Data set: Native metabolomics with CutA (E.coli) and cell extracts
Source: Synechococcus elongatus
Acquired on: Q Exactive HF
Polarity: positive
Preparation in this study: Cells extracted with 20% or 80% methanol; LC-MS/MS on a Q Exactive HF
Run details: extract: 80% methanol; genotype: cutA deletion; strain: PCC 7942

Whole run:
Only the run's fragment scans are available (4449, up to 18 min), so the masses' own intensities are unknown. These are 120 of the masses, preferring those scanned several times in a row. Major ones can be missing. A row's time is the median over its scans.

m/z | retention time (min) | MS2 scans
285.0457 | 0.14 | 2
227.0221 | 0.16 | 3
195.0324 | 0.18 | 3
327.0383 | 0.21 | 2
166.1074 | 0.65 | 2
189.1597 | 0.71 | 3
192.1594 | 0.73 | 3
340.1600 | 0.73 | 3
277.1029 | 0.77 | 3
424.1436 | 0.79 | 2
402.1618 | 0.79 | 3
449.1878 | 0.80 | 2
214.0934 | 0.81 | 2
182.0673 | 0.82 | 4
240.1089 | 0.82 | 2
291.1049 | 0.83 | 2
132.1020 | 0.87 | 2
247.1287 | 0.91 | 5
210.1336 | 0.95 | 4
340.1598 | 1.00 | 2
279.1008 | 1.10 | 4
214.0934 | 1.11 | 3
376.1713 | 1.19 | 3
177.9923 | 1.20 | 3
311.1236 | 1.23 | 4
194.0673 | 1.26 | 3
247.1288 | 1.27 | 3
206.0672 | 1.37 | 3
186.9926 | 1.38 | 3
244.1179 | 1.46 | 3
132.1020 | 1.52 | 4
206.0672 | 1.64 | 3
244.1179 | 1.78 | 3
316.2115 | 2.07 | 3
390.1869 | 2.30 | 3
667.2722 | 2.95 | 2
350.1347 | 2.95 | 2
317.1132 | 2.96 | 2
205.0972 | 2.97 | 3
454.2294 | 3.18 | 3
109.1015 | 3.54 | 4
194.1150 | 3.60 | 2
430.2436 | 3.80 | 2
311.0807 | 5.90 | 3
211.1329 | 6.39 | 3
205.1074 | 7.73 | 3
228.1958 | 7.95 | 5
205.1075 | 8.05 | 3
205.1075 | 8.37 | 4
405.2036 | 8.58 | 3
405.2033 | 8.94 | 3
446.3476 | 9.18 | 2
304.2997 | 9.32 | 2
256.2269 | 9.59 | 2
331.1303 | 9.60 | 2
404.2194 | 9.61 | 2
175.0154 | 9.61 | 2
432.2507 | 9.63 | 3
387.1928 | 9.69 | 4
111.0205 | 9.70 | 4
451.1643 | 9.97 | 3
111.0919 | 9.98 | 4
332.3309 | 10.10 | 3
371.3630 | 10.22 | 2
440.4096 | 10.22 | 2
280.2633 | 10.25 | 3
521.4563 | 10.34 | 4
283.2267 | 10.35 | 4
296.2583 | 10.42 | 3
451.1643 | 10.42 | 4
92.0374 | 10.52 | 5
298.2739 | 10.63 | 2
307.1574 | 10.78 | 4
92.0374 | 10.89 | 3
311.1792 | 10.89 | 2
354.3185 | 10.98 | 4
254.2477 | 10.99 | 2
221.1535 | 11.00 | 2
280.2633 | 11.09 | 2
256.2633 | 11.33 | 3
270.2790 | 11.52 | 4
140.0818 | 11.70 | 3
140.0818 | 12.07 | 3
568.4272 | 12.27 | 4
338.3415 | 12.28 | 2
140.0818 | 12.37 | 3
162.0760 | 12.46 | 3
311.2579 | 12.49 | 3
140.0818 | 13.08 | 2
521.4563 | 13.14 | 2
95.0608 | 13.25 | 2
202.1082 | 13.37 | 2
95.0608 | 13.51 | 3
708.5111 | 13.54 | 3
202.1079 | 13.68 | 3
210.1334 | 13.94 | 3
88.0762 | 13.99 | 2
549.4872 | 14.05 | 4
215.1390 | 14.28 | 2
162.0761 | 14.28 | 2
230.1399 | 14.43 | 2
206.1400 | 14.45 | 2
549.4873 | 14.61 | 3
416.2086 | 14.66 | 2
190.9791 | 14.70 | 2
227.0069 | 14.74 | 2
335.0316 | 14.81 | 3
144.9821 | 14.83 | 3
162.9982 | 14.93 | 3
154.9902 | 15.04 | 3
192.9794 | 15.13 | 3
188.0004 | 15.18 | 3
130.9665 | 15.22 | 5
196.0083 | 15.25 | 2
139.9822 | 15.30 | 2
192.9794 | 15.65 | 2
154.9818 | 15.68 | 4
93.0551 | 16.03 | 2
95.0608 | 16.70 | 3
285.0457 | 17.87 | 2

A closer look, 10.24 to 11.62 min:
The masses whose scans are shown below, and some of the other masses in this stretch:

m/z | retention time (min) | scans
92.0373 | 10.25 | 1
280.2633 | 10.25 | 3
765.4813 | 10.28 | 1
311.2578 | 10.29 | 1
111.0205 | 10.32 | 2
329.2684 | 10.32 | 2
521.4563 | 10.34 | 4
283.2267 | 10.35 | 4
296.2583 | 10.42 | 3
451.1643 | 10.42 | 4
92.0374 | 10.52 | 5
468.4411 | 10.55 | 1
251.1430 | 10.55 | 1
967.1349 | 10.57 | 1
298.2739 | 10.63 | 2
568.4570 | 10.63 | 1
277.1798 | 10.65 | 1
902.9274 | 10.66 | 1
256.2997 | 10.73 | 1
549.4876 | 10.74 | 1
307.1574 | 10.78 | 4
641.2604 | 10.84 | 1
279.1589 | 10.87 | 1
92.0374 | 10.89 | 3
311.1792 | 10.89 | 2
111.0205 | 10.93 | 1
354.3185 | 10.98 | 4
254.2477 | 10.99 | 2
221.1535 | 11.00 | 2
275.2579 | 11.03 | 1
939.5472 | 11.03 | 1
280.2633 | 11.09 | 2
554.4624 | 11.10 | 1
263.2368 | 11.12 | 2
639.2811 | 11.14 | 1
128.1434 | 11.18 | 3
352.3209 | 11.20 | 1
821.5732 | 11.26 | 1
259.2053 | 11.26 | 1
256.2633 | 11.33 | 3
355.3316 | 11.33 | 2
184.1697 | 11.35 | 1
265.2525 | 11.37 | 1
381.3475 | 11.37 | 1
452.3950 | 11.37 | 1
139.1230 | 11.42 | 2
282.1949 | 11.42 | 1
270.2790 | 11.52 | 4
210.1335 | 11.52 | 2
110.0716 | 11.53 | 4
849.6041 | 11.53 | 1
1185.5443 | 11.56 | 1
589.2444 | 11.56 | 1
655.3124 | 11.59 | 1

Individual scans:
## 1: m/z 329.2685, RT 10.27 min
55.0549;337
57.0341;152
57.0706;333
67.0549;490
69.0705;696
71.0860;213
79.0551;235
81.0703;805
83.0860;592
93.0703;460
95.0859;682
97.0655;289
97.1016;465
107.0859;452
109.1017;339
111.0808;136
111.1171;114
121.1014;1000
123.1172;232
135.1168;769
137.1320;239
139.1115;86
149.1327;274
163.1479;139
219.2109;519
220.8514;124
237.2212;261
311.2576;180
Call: [M+H]+ of MG 16:1, C19H36O4. Confidence 0.98.
Annotated peaks:
  237.2212: C16H29O+ (loss of C3H8O3)
  219.2109: C16H27+
  163.1479: C12H19+
  149.1327: C11H17+
  139.1115: C9H15O+
  137.1320: C10H17+
  135.1168: C10H15+
  123.1172: C9H15+
  121.1014: C9H13+
  111.1171: C8H15+
  111.0808: C7H11O+
  109.1017: C8H13+
  107.0859: C8H11+
  97.1016: C7H13+
  97.0655: C6H9O+
  95.0859: C7H11+
  93.0703: C7H9+
  83.0860: C6H11+
  81.0703: C6H9+
  79.0551: C6H7+
  71.0860: C5H11+
  69.0705: C5H9+
  67.0549: C5H7+
  57.0706: C4H9+
  57.0341: C3H5O+
  55.0549: C4H7+

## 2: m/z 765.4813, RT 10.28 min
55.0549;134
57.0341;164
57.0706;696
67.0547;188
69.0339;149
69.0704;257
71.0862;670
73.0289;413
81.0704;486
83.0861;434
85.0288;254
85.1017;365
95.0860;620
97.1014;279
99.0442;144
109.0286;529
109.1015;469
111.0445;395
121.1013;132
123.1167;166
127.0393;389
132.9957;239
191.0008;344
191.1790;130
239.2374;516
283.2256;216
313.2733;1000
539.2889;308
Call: By mass alone: 127.0393 C6H7O3+, 123.1167 C9H15+, 121.1013 C9H13+, 111.0445 C6H7O2+, 109.1015 C8H13+, 109.0286 C6H5O2+, 99.0442 C5H7O2+, 97.1014 C7H13+, 95.0860 C7H11+, 85.1017 C6H13+, 85.0288 C4H5O2+, 83.0861 C6H11+, 81.0704 C6H9+, 73.0289 C3H5O2+, 71.0862 C5H11+, 69.0704 C5H9+, 69.0339 C4H5O+, 67.0547 C5H7+. Formula: undetermined. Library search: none.

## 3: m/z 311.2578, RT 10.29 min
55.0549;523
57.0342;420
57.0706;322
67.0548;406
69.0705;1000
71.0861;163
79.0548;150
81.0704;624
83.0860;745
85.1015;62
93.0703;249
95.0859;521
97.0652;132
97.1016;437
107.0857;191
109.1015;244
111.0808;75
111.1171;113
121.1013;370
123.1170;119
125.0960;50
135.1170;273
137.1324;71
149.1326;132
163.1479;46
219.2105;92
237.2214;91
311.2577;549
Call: Comes out with scan 1, and together they fit one molecule, C19H36O4, as [M+H]+ there and [M+H-H2O]+ here. The ion is then C19H35O3+.
Annotated peaks:
  311.2577: C19H35O3+ (precursor)
  237.2214: C16H29O+ (loss of C3H6O2)
  219.2105: C16H27+ (loss of C3H8O3)
  163.1479: C12H19+
  149.1326: C11H17+
  137.1324: C10H17+
  135.1170: C10H15+
  125.0960: C8H13O+
  123.1170: C9H15+
  121.1013: C9H13+
  111.1171: C8H15+
  111.0808: C7H11O+
  109.1015: C8H13+
  107.0857: C8H11+
  97.1016: C7H13+
  97.0652: C6H9O+
  95.0859: C7H11+
  93.0703: C7H9+
  85.1015: C6H13+
  83.0860: C6H11+
  81.0704: C6H9+
  79.0548: C6H7+
  71.0861: C5H11+
  69.0705: C5H9+
  67.0548: C5H7+
  57.0706: C4H9+
  57.0342: C3H5O+
  55.0549: C4H7+

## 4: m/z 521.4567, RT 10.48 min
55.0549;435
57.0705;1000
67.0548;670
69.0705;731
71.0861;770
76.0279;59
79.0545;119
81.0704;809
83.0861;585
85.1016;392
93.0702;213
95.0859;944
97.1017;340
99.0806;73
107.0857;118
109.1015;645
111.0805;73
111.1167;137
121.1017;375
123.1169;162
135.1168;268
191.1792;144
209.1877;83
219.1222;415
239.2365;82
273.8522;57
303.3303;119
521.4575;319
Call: Ion C33H61O4+, likely [M+H-H2O]+ of C33H62O5; structure open. Confidence 0.91. Class: Glycerolipids.
Annotated peaks:
  521.4575: C33H61O4+ (precursor)
  191.1792: C14H23+
  135.1168: C10H15+
  123.1169: C9H15+
  121.1017: C9H13+
  111.1167: C8H15+
  111.0805: C7H11O+
  109.1015: C8H13+
  107.0857: C8H11+
  99.0806: C6H11O+
  97.1017: C7H13+
  95.0859: C7H11+
  93.0702: C7H9+
  85.1016: C6H13+
  83.0861: C6H11+
  81.0704: C6H9+
  79.0545: C6H7+
  71.0861: C5H11+
  69.0705: C5H9+
  67.0548: C5H7+
  57.0705: C4H9+
  55.0549: C4H7+

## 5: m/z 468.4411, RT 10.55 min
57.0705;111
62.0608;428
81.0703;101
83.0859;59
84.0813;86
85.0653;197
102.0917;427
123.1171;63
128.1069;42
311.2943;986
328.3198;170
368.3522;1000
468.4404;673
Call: [M+H]+ of C29H57NO3; probably CCCCCCCCCCCCCCCCCC(=O)OCCN1C(C)(C)CC(O)CC1(C)C or a near isomer. Confidence 0.72. Class: Fatty Acyls.
Annotated peaks:
  468.4404: C29H58NO3+ (precursor)
  368.3522: C23H46NO2+
  311.2943: C20H39O2+
  128.1069: C7H14NO+
  123.1171: C9H15+
  102.0917: C5H12NO+
  85.0653: C5H9O+
  84.0813: C5H10N+
  83.0859: C6H11+
  81.0703: C6H9+
  62.0608: C2H8NO+
  57.0705: C4H9+

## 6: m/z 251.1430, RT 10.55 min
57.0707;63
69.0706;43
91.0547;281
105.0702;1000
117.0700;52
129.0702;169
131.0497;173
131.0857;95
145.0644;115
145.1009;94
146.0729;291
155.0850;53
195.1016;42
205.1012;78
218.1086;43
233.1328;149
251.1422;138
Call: Ion C18H19O+, likely [M+H]+ of C18H18O; structure open. Confidence 0.70.
Annotated peaks:
  251.1422: C18H19O+ (precursor)
  233.1328: C18H17+ (loss of H2O)
  205.1012: C16H13+ (loss of C2H6O)
  155.0850: C12H11+ (loss of C6H8O)
  146.0729: C10H10O+•
  145.1009: C11H13+
  145.0644: C10H9O+
  131.0857: C10H11+
  131.0497: C9H7O+
  129.0702: C10H9+
  117.0700: C9H9+
  105.0702: C8H9+
  91.0547: C7H7+
  69.0706: C5H9+
  57.0707: C4H9+

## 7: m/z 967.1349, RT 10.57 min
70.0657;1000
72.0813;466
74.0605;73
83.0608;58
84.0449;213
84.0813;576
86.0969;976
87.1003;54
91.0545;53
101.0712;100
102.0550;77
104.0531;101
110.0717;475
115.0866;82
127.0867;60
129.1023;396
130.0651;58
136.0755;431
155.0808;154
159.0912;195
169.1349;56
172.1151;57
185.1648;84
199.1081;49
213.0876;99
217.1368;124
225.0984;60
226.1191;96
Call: By mass alone: 136.0755 C8H10NO+, 130.0651 C9H8N+, 129.1023 C6H13N2O+, 127.0867 C6H11N2O+, 115.0866 C5H11N2O+, 110.0717 C5H8N3+, 102.0550 C4H8NO2+, 101.0712 C4H9N2O+, 91.0545 C7H7+, 86.0969 C5H12N+, 84.0813 C5H10N+, 84.0449 C4H6NO+, 83.0608 C4H7N2+, 74.0605 C3H8NO+, 72.0813 C4H10N+, 70.0657 C4H8N+. Often a marker: 136.0755 (tyrosine immonium), 110.0717 (histidine immonium), 86.0969 (leucine or isoleucine immonium); isomers are possible. Formula: undetermined. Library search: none.

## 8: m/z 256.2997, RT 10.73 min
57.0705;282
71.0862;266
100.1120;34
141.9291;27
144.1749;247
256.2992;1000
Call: Ion formula C17H38N+; adduct and structure open. Confidence 1.00. Class: Organonitrogen compounds.
Annotated peaks:
  256.2992: C17H38N+ (precursor)
  144.1749: C9H22N+
  100.1120: C6H14N+
  71.0862: C5H11+
  57.0705: C4H9+

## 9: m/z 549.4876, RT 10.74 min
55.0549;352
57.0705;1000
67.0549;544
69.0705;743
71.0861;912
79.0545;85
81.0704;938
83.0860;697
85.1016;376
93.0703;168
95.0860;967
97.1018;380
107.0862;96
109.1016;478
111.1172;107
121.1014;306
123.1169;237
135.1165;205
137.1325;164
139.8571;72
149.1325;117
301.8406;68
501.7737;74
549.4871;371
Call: Ion C35H65O4+, likely [M+H-H2O]+ of C35H66O5; structure open. Confidence 0.97. Class: Glycerolipids.
Annotated peaks:
  549.4871: C35H65O4+ (precursor)
  149.1325: C11H17+
  137.1325: C10H17+
  135.1165: C10H15+
  123.1169: C9H15+
  121.1014: C9H13+
  111.1172: C8H15+
  109.1016: C8H13+
  107.0862: C8H11+
  97.1018: C7H13+
  95.0860: C7H11+
  93.0703: C7H9+
  85.1016: C6H13+
  83.0860: C6H11+
  81.0704: C6H9+
  79.0545: C6H7+
  71.0861: C5H11+
  69.0705: C5H9+
  67.0549: C5H7+
  57.0705: C4H9+
  55.0549: C4H7+

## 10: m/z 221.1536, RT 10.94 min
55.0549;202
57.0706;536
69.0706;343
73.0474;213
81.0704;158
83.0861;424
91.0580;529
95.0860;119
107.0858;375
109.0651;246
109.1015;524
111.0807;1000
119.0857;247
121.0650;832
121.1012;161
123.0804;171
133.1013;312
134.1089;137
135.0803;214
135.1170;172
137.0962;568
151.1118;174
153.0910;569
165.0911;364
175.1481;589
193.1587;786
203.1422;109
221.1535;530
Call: Ion formula C14H21O2+; adduct and structure open. Confidence 1.00.
Annotated peaks:
  221.1535: C14H21O2+ (precursor)
  193.1587: C13H21O+ (loss of CO)
  175.1481: C13H19+ (loss of CH2O2)
  165.0911: C10H13O2+ (loss of C4H8)
  153.0910: C9H13O2+ (loss of C5H8)
  151.1118: C10H15O+ (loss of C4H6O)
  137.0962: C9H13O+ (loss of C5H8O)
  135.1170: C10H15+ (loss of C4H6O2)
  135.0803: C9H11O+ (loss of C5H10O)
  134.1089: C10H14+•
  133.1013: C10H13+ (loss of C4H8O2)
  123.0804: C8H11O+ (loss of C6H10O)
  121.1012: C9H13+
  121.0650: C8H9O+
  119.0857: C9H11+
  111.0807: C7H11O+
  109.1015: C8H13+
  109.0651: C7H9O+
  107.0858: C8H11+
  95.0860: C7H11+
  83.0861: C6H11+
  81.0704: C6H9+
  69.0706: C5H9+
  57.0706: C4H9+
  55.0549: C4H7+

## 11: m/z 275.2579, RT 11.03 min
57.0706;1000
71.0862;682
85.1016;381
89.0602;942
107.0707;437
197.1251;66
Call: [M+H]+ of C16H34O3; a weak lead is 2-(2-dodecoxyethoxy)ethanol, CCCCCCCCCCCCOCCOCCO or something close to it. Confidence 0.51. Class: Organooxygen compounds.
Annotated peaks:
  107.0707: C4H11O3+
  85.1016: C6H13+
  71.0862: C5H11+
  57.0706: C4H9+
Candidates for C16H34O3 [M+H]+, with the chance of each:
  2-(2-dodecoxyethoxy)ethanol, CCCCCCCCCCCCOCCOCCO: 45%
  other: 55%

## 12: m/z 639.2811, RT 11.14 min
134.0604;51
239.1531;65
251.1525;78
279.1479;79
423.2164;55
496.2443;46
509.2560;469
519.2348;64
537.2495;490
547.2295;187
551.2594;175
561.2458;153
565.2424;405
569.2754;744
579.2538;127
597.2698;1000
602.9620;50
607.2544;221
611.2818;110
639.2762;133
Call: Ion formula C36H39N4O7+; adduct and structure open.

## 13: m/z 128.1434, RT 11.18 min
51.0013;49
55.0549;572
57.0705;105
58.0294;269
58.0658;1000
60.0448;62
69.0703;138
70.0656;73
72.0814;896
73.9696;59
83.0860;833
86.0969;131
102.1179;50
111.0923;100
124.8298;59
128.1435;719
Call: Ion C8H18N+, likely [M+H]+ of C8H17N; structure open. Confidence 0.91. Class: Organonitrogen compounds.
Annotated peaks:
  128.1435: C8H18N+ (precursor)
  86.0969: C5H12N+ (loss of C3H6)
  83.0860: C6H11+ (loss of C2H7N)
  72.0814: C4H10N+ (loss of C4H8)
  70.0656: C4H8N+ (loss of C4H10)
  69.0703: C5H9+ (loss of C3H9N)
  58.0658: C3H8N+ (loss of C5H10)
  57.0705: C4H9+ (loss of C4H9N)
  55.0549: C4H7+ (loss of C4H11N)
Candidates for C8H17N [M+H]+, with the chance of each:
  N-ethylhex-2-en-1-amine, CCCC=CCNCC: 10%
  N,N,4-trimethylpent-3-en-1-amine, CC(C)=CCCN(C)C: 8%
  other: 82%

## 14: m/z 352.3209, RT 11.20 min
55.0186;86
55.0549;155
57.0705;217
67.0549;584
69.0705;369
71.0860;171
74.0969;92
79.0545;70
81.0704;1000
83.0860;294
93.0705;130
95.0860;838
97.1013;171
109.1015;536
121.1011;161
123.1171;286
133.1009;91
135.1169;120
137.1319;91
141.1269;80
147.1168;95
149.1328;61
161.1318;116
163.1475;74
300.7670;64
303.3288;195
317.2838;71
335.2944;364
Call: Ion C22H42NO2+, likely [M+NH4]+ of C22H38O2; structure open. Confidence 0.90. Class: Fatty Acyls.
Annotated peaks:
  335.2944: C22H39O2+ (loss of NH3)
  317.2838: C22H37O+ (loss of H2O + NH3)
  149.1328: C11H17+
  147.1168: C11H15+
  141.1269: C9H17O+
  137.1319: C10H17+
  135.1169: C10H15+
  133.1009: C10H13+
  123.1171: C9H15+
  121.1011: C9H13+
  109.1015: C8H13+
  97.1013: C7H13+
  95.0860: C7H11+
  93.0705: C7H9+
  83.0860: C6H11+
  81.0704: C6H9+
  79.0545: C6H7+
  71.0860: C5H11+
  69.0705: C5H9+
  67.0549: C5H7+
  57.0705: C4H9+
  55.0549: C4H7+
  55.0186: C3H3O+

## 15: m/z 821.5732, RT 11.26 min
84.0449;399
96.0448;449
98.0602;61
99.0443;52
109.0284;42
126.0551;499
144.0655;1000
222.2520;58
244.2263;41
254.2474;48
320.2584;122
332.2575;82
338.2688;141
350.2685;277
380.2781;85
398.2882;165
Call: By mass alone: 144.0655 C6H10NO3+, 126.0551 C6H8NO2+, 99.0443 C5H7O2+, 98.0602 C5H8NO+, 96.0448 C5H6NO+, 84.0449 C4H6NO+. Often a marker: 84.0449 (glutamate or glutamine fragment); isomers are possible. Formula: undetermined. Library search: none.

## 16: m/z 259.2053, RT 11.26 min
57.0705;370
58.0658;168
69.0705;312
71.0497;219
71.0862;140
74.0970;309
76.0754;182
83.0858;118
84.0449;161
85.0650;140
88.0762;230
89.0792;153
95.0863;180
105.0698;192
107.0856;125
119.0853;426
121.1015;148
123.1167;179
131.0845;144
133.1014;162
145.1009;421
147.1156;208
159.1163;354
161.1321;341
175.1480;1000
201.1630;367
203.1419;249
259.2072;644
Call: Ion C18H27O+, likely [M+H]+ of C18H26O; structure open. Confidence 0.76.
Annotated peaks:
  259.2072: C18H27O+ (precursor)
  175.1480: C13H19+ (loss of C5H8O)
  161.1321: C12H17+ (loss of C6H10O)
  159.1163: C12H15+
  145.1009: C11H13+
  133.1014: C10H13+
  123.1167: C9H15+
  121.1015: C9H13+
  119.0853: C9H11+
  107.0856: C8H11+
  105.0698: C8H9+
  95.0863: C7H11+
  85.0650: C5H9O+
  83.0858: C6H11+
  71.0862: C5H11+
  71.0497: C4H7O+
  69.0705: C5H9+
  57.0705: C4H9+

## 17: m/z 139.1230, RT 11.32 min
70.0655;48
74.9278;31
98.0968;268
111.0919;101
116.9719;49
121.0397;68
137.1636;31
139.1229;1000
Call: Ion formula C8H15N2+; adduct and structure open. Confidence 0.92.
Annotated peaks:
  139.1229: C8H15N2+ (precursor)
  111.0919: C6H11N2+ (loss of C2H4)
  98.0968: C6H12N+ (loss of C2H3N)
  70.0655: C4H8N+ (loss of C4H7N)

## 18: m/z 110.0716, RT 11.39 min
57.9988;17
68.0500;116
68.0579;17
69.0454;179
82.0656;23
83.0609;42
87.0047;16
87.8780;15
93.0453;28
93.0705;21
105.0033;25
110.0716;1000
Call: Ion formula C5H8N3+; adduct and structure open. Confidence 1.00.
Annotated peaks:
  110.0716: C5H8N3+ (precursor)
  93.0453: C5H5N2+ (loss of NH3)
  83.0609: C4H7N2+ (loss of HCN)
  69.0454: C3H5N2+ (loss of C2H3N)
  68.0500: C4H6N+ (loss of CH2N2)

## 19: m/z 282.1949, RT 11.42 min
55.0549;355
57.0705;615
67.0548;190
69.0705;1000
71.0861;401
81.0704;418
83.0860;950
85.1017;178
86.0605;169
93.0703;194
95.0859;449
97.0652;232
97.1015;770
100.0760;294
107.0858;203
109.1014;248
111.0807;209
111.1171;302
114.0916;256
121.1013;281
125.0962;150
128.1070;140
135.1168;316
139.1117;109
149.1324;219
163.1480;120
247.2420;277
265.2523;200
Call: By mass alone: 163.1480 C12H19+, 149.1324 C11H17+, 135.1168 C10H15+, 121.1013 C9H13+, 111.1171 C8H15+, 109.1014 C8H13+, 107.0858 C8H11+, 97.1015 C7H13+, 95.0859 C7H11+, 93.0703 C7H9+, 85.1017 C6H13+, 83.0860 C6H11+, 81.0704 C6H9+, 71.0861 C5H11+, 69.0705 C5H9+, 67.0548 C5H7+. Formula: undetermined. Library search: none.

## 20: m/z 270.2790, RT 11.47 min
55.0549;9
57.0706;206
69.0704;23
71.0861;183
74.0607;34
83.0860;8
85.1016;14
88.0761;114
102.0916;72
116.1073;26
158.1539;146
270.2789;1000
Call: Ion C17H36NO+, likely [M+H]+ of C17H35NO; structure open. Confidence 0.92.
Annotated peaks:
  270.2789: C17H36NO+ (precursor)
  158.1539: C9H20NO+
  116.1073: C6H14NO+
  102.0916: C5H12NO+
  88.0761: C4H10NO+
  85.1016: C6H13+
  83.0860: C6H11+
  74.0607: C3H8NO+
  71.0861: C5H11+
  69.0704: C5H9+
  57.0706: C4H9+
  55.0549: C4H7+
Candidates for C17H35NO [M+H]+, with the chance of each:
  N,N-bis(2-ethylhexyl)formamide, CCCCC(CC)CN(C=O)CC(CC)CCCC: 21%
  N,N-dioctylformamide, CCCCCCCCN(C=O)CCCCCCCC: 6%
  N-octylnonanamide, CCCCCCCCNC(=O)CCCCCCCC: 4%
  other: 69%

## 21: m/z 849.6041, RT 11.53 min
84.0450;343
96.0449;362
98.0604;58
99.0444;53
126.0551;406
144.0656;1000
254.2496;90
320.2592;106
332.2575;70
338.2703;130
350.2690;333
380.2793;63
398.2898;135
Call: By mass alone: 144.0656 C6H10NO3+, 126.0551 C6H8NO2+, 99.0444 C5H7O2+, 98.0604 C5H8NO+, 96.0449 C5H6NO+, 84.0450 C4H6NO+. Often a marker: 84.0450 (glutamate or glutamine fragment); isomers are possible. Formula: undetermined. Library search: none.

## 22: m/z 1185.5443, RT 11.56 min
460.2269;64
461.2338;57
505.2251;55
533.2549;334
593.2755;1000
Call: Tentative composition C70H73N8O10+. Some main peaks are unassigned, so the spectrum may be mixed.

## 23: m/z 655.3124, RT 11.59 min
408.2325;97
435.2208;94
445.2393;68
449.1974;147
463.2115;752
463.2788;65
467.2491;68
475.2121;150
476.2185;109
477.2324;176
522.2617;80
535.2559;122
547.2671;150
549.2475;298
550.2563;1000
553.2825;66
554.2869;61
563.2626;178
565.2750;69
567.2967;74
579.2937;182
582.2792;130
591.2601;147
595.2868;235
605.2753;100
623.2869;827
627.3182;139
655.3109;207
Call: Ion C37H43N4O7+, likely [M+H]+ of C37H42N4O7; structure open. Confidence 0.77. Class: Tetrapyrroles and derivatives.
Annotated peaks:
  655.3109: C37H43N4O7+ (precursor)
  627.3182: C36H43N4O6+ (loss of CO)
  623.2869: C36H39N4O6+ (loss of CH4O)
  591.2601: C35H35N4O5+
  567.2967: C34H39N4O4+ (loss of C3H4O3)
  563.2626: C31H37N3O7+•
  553.2825: C33H37N4O4+
  550.2563: C30H36N3O7+
  549.2475: C30H35N3O7+•
  535.2559: C29H35N4O6+
  522.2617: C29H36N3O6+
  477.2324: C35H29N2+
  476.2185: C27H30N3O5+
  475.2121: C29H31O6+
  467.2491: C34H31N2+
  408.2325: C29H30NO+
Candidates for C37H42N4O7 [M+H]+, with the chance of each:
  C=Cc1c(C)c2cc3[nH]c(cc4nc(c(CC(=O)OC)c5nc(cc1[nH]2)C(C)=C5C(=O)OC)C(CCC(=O)OC)C4C)c(C)c3CCO: 14%
  other: 86%

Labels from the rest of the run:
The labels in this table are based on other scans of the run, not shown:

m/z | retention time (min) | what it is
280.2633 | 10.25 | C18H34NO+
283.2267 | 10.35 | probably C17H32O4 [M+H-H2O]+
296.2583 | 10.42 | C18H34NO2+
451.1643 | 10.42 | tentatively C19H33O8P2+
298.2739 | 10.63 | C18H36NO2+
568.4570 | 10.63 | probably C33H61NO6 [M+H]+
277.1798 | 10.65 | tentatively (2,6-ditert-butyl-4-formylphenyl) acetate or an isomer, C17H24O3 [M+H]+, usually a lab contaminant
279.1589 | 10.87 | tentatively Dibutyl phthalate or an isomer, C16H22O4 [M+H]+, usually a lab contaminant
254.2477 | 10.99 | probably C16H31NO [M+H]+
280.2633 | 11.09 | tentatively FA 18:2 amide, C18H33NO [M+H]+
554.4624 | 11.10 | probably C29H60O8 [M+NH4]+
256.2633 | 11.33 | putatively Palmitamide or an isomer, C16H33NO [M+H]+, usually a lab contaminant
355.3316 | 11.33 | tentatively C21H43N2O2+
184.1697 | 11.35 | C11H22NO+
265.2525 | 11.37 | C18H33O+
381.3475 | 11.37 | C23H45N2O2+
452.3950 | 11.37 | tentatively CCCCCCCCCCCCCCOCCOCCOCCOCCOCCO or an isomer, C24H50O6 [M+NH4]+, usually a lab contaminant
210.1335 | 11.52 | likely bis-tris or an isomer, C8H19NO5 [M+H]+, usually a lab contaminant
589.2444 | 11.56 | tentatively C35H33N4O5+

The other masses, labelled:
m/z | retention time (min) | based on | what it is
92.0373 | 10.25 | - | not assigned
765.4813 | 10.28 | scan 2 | not assigned
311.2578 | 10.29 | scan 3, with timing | probably [M+H-H2O]+ of the molecule that gives 329.2684 (MG 16:1)
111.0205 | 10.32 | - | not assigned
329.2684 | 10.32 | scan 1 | MG 16:1, C19H36O4 [M+H]+
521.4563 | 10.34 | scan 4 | probably C33H62O5 [M+H-H2O]+
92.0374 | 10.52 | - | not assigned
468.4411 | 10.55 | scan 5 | likely CCCCCCCCCCCCCCCCCC(=O)OCCN1C(C)(C)CC(O)CC1(C)C or an isomer, C29H57NO3 [M+H]+, usually a lab contaminant
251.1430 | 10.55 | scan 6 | probably C18H18O [M+H]+
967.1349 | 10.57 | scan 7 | not assigned
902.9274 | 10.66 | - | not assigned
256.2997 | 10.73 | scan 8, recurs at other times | C17H38N+ (perhaps background, or a peak's tail)
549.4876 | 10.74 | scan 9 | probably C35H66O5 [M+H-H2O]+
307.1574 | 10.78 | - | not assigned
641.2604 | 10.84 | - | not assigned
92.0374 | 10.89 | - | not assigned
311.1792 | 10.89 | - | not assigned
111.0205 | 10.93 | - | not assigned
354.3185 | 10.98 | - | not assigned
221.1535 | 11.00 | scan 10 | C14H21O2+
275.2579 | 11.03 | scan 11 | tentatively 2-(2-dodecoxyethoxy)ethanol or an isomer, C16H34O3 [M+H]+, usually a lab contaminant
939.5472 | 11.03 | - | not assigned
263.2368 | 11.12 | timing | probably [M+H-NH3]+ of the molecule that gives 280.2633 (tentatively FA 18:2 amide)
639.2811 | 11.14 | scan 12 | probably C36H39N4O7+
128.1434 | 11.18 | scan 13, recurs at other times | probably C8H17N [M+H]+ (perhaps background, or a peak's tail)
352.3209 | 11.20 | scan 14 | probably C22H38O2 [M+NH4]+
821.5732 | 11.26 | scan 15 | not assigned
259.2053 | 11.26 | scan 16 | probably C18H26O [M+H]+
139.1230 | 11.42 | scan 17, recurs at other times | C8H15N2+ (perhaps background, or a peak's tail)
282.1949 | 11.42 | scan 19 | not assigned
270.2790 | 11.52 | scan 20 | probably C17H35NO [M+H]+
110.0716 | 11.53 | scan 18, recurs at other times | C5H8N3+ (perhaps background, or a peak's tail)
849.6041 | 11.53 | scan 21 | not assigned
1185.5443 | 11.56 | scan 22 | tentatively C70H73N8O10+ (the spectrum may be mixed)
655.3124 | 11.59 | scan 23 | probably C37H42N4O7 [M+H]+

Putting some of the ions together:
- At 10.32 min, 2 masses probably come from one molecule, MG 16:1 (C19H36O4): 329.2684 [M+H]+ and 311.2578 [M+H-H2O]+.
- At 11.09 min, 2 masses probably come from one molecule, tentatively FA 18:2 amide (C18H33NO): 280.2633 [M+H]+ and 263.2368 [M+H-NH3]+.